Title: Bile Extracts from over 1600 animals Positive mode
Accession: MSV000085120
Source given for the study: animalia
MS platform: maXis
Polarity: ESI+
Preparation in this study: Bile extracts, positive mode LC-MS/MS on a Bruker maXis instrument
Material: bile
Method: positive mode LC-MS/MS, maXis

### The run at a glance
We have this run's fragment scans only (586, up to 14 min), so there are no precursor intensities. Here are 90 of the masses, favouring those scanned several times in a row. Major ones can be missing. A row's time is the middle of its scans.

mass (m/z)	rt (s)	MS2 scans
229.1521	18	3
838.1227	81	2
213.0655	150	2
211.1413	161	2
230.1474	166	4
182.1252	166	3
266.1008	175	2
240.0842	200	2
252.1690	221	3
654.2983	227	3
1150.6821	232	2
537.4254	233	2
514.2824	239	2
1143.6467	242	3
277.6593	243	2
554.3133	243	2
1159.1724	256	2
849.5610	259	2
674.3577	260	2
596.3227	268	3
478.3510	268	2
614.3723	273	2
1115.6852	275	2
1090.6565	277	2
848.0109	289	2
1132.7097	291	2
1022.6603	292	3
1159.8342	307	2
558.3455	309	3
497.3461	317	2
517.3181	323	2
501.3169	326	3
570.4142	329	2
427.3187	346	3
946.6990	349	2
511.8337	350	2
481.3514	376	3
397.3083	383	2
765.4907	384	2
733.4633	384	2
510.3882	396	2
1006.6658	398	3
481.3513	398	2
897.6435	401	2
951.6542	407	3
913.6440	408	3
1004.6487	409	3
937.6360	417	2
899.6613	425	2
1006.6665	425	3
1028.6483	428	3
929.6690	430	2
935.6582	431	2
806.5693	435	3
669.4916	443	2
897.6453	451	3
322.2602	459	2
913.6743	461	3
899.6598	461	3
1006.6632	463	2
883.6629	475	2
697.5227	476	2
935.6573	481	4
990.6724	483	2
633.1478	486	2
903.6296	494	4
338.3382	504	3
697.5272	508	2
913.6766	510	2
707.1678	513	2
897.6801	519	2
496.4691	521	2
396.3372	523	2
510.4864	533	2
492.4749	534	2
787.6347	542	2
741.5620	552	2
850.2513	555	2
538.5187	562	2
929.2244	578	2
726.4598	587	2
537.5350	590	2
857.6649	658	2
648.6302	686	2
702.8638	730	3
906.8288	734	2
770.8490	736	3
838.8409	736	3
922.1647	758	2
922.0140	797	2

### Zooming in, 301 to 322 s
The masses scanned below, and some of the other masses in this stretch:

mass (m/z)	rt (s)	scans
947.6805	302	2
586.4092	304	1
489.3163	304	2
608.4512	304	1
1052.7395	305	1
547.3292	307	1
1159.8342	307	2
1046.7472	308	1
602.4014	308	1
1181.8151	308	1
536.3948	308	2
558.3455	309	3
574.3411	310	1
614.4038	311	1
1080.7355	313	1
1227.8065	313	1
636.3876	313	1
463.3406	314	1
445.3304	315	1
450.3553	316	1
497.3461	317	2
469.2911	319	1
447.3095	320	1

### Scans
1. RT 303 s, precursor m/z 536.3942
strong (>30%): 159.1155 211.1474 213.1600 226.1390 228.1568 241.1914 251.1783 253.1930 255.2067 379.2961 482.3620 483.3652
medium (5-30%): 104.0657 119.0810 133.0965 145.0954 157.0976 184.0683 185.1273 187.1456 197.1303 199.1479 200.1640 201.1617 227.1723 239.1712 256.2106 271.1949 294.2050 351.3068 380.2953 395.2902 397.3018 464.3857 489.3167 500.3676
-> Best ion formula, uncertain: C31H54NO6+. Some main peaks are unassigned, so the spectrum may be mixed.

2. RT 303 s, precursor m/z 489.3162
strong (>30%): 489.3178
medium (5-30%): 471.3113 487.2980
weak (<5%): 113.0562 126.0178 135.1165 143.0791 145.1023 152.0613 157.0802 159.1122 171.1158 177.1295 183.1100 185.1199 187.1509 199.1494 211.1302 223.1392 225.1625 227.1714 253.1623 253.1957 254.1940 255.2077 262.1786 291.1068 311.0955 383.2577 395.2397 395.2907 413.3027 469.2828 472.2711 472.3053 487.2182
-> Best ion formula, uncertain: C27H46NaO6+.

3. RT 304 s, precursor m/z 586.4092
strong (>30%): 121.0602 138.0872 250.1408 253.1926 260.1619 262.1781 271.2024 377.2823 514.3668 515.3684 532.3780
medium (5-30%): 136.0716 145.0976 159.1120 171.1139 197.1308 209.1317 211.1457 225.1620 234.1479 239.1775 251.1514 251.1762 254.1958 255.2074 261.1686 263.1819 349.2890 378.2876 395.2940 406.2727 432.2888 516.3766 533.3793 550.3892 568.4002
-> Best ion formula, uncertain: C35H56NO6+. Confidence 0.53.

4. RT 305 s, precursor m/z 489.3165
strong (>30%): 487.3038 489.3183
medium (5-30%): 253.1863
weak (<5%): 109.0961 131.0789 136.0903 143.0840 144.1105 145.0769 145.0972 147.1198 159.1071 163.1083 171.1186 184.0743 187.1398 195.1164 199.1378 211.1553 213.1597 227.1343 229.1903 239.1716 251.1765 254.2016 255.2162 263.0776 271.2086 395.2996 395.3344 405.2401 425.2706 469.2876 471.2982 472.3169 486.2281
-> The ion is C27H46NaO6+. A better scan would help confirm this.

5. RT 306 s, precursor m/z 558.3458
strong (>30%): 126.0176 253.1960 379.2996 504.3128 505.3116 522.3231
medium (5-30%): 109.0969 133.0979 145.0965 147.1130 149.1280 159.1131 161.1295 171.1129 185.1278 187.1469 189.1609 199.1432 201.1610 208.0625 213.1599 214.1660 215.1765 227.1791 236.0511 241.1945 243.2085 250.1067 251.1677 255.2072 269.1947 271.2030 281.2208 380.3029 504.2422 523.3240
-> Ion C29H52NO7S+, likely [M+H]+ of C29H51NO7S; structure open. Confidence 0.81. Likely class: Steroids and steroid derivatives. A better scan would help confirm this.
Possible structures for C29H51NO7S [M+H]+ (probability): CC(CCC(O)C(C)C1CCC2C3CCC4CC(O)CCC4(C)C3CC(O)C12C)C(=O)NCCS(=O)(=O)O (in silico): 0.06; CC(CCC(O)C(C)C1CCC2C3C(O)CC4CC(O)CCC4(C)C3CCC12C)C(=O)NCCS(=O)(=O)O (in silico): 0.04; CC(CCCC(C)C1CCC2C3C(O)CC4CC(O)CCC4(C)C3CC(O)C12C)C(=O)NCCS(=O)(=O)O: 0.03; other: 0.87

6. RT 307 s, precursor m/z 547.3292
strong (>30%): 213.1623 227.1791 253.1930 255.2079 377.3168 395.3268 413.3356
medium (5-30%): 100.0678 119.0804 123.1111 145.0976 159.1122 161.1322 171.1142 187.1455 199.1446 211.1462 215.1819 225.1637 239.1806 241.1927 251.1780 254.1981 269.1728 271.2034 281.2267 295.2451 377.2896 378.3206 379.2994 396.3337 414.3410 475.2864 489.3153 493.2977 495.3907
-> Ion C28H51O8S+, likely [M+H]+ of C28H50O8S; structure open.

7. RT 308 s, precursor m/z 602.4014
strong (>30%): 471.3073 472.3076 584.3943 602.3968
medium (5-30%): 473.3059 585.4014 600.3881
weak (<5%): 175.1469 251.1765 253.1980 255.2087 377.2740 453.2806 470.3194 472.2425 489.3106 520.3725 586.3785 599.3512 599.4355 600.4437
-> Best ion formula, uncertain: C33H57NNaO7+. A better scan would help confirm this. Confidence 0.81.

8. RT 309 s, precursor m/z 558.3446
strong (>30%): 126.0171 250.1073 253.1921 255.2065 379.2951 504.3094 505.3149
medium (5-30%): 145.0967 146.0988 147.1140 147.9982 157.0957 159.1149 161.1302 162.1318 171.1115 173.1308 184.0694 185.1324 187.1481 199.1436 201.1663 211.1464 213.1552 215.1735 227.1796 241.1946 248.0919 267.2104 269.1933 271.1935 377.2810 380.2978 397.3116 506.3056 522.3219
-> Tentatively CC(CCCC(C)C1CCC2C3C(O)CC4CC(O)CCC4(C)C3CC(O)C12C)C(=O)NCCS(=O)(=O)O or a related isomer (C29H51NO7S, [M+H]+). Confidence 0.52. Likely class: Steroids and steroid derivatives.
Possible structures for C29H51NO7S [M+H]+ (probability): CC(CCCC(C)C1CCC2C3C(O)CC4CC(O)CCC4(C)C3CC(O)C12C)C(=O)NCCS(=O)(=O)O: 0.44; other: 0.56

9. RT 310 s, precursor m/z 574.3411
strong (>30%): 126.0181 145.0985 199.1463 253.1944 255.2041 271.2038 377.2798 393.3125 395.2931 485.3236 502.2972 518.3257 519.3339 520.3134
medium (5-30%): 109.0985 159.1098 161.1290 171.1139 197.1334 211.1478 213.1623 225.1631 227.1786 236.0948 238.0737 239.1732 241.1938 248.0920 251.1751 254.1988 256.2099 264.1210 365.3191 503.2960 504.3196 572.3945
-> Ion C29H52NO8S+, likely [M+H]+ of C29H51NO8S; structure open. Confidence 0.88. Likely class: Steroids and steroid derivatives.
Possible structures for C29H51NO8S [M+H]+ (probability): CC(CCC(O)C(C)C1C(O)CC2C3C(O)CC4CC(O)CCC4(C)C3CCC21C)C(=O)NCCS(=O)(=O)O (in silico): 0.06; CC(CCC(O)C(C)C1CCC2C3C(O)CC4CC(O)CCC4(C)C3CC(O)C12C)C(=O)NCCS(=O)(=O)O (in silico): 0.05; CC(CCC(O)C(C)C(=O)NCCS(=O)(=O)O)C1CCC2C3C(O)CC4CC(O)CCC4(C)C3CC(O)C12C: 0.04; other: 0.85

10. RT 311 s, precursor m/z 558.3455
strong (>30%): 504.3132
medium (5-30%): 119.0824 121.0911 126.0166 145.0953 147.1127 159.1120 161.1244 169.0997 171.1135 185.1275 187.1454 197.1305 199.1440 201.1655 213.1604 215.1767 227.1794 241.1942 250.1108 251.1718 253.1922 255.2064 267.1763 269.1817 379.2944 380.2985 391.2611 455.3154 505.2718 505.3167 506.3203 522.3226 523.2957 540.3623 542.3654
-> Best ion formula, uncertain: C29H52NO7S+. Confidence 0.78. Likely class: Steroids and steroid derivatives.
Possible structures for C29H51NO7S [M+H]+ (probability): CC(CCCC(C)C1CCC2C3C(O)CC4CC(O)CCC4(C)C3CC(O)C12C)C(=O)NCCS(=O)(=O)O: 0.22; CC(CCCC(C)C1CCC2C3C(O)CC4CC(O)CC(O)C4(C)C3CCC12C)C(=O)NCCS(=O)(=O)O: 0.07; other: 0.71

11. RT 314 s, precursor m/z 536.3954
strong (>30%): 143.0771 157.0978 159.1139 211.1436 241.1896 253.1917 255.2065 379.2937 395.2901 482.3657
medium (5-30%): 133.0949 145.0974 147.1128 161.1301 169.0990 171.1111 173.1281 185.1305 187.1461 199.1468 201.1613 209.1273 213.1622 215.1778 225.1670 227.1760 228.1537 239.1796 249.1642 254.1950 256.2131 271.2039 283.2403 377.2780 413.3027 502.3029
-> Best ion formula, uncertain: C31H54NO6+. A better scan would help confirm this. Some main peaks are unassigned, so the spectrum may be mixed.

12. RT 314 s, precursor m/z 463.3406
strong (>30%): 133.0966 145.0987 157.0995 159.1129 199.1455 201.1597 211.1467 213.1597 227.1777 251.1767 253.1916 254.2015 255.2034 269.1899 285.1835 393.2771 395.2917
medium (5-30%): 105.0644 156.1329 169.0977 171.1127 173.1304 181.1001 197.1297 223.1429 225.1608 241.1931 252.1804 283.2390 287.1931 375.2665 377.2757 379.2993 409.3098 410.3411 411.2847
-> Best ion formula, uncertain: C28H47O5+. Some main peaks are unassigned, so the spectrum may be mixed.

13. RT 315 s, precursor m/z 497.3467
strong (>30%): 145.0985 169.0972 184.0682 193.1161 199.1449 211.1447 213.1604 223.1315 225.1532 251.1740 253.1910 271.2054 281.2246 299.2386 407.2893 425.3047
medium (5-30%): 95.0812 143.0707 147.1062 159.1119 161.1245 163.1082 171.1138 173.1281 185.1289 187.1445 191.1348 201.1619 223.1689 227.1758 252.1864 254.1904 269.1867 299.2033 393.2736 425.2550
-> Best ion formula, uncertain: C28H49O7+. A better scan would help confirm this. Some main peaks are unassigned, so the spectrum may be mixed.

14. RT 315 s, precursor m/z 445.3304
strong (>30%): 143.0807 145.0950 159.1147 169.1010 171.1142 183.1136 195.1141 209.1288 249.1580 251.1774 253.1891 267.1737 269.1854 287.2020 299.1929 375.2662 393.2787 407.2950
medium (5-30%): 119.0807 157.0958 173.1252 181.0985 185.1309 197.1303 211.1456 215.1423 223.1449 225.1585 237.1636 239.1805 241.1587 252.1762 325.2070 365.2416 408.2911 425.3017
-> Best ion formula, uncertain: C28H45O4+. Some main peaks are unassigned, so the spectrum may be mixed.

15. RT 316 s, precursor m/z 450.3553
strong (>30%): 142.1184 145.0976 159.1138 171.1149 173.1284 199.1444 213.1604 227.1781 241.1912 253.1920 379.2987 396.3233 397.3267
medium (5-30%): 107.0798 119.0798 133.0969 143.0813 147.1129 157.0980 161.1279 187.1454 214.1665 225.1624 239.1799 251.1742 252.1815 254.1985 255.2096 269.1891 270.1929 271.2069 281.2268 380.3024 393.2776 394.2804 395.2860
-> Best ion formula, uncertain: C27H48NO4+. A better scan would help confirm this. Some main peaks are unassigned, so the spectrum may be mixed.

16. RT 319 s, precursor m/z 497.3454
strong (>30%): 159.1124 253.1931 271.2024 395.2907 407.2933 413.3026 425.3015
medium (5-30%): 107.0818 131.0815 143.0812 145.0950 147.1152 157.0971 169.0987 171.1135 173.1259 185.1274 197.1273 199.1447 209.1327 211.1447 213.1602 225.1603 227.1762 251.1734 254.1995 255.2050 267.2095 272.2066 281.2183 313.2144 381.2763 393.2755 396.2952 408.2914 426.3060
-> Best ion formula, uncertain: C28H49O7+. Some main peaks are unassigned, so the spectrum may be mixed.

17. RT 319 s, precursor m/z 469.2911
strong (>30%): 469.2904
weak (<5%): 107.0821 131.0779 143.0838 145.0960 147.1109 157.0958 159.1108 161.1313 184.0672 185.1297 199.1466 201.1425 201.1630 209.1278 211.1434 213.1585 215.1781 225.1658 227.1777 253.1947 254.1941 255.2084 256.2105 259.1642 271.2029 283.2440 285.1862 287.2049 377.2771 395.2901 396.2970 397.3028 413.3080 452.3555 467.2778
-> Best ion formula, uncertain: C27H42NaO5+. Another ion of the same compound would help confirm this. Confidence 0.71.

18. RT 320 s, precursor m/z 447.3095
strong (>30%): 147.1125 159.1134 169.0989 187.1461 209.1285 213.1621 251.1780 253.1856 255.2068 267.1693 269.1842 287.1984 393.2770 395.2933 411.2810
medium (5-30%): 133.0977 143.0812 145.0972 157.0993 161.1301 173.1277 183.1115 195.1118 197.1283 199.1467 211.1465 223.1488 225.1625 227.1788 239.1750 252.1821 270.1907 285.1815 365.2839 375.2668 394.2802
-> Best ion formula, uncertain: C27H43O5+. A better scan would help confirm this. Some main peaks are unassigned, so the spectrum may be mixed.

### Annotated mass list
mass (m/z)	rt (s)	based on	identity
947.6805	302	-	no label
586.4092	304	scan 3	tentatively C35H56NO6+
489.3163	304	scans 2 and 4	tentatively C27H46NaO6+
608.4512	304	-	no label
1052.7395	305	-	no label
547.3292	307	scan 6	probably C28H50O8S [M+H]+
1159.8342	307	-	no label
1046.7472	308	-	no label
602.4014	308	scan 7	tentatively C33H57NNaO7+
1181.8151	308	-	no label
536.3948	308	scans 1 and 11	tentatively C31H54NO6+ (the spectrum may be mixed)
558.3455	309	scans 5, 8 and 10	tentatively CC(CCCC(C)C1CCC2C3C(O)CC4CC(O)CCC4(C)C3CC(O)C12C)C(=O)NCCS(=O)(=O)O or an isomer, C29H51NO7S [M+H]+
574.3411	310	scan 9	probably C29H51NO8S [M+H]+
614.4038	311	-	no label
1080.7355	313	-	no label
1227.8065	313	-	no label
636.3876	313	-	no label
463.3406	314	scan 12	tentatively C28H47O5+ (the spectrum may be mixed)
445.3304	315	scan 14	tentatively C28H45O4+ (the spectrum may be mixed)
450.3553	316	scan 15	tentatively C27H48NO4+ (the spectrum may be mixed)
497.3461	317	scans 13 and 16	tentatively C28H49O7+ (the spectrum may be mixed)
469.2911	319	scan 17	tentatively C27H42NaO5+
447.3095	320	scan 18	tentatively C27H43O5+ (the spectrum may be mixed)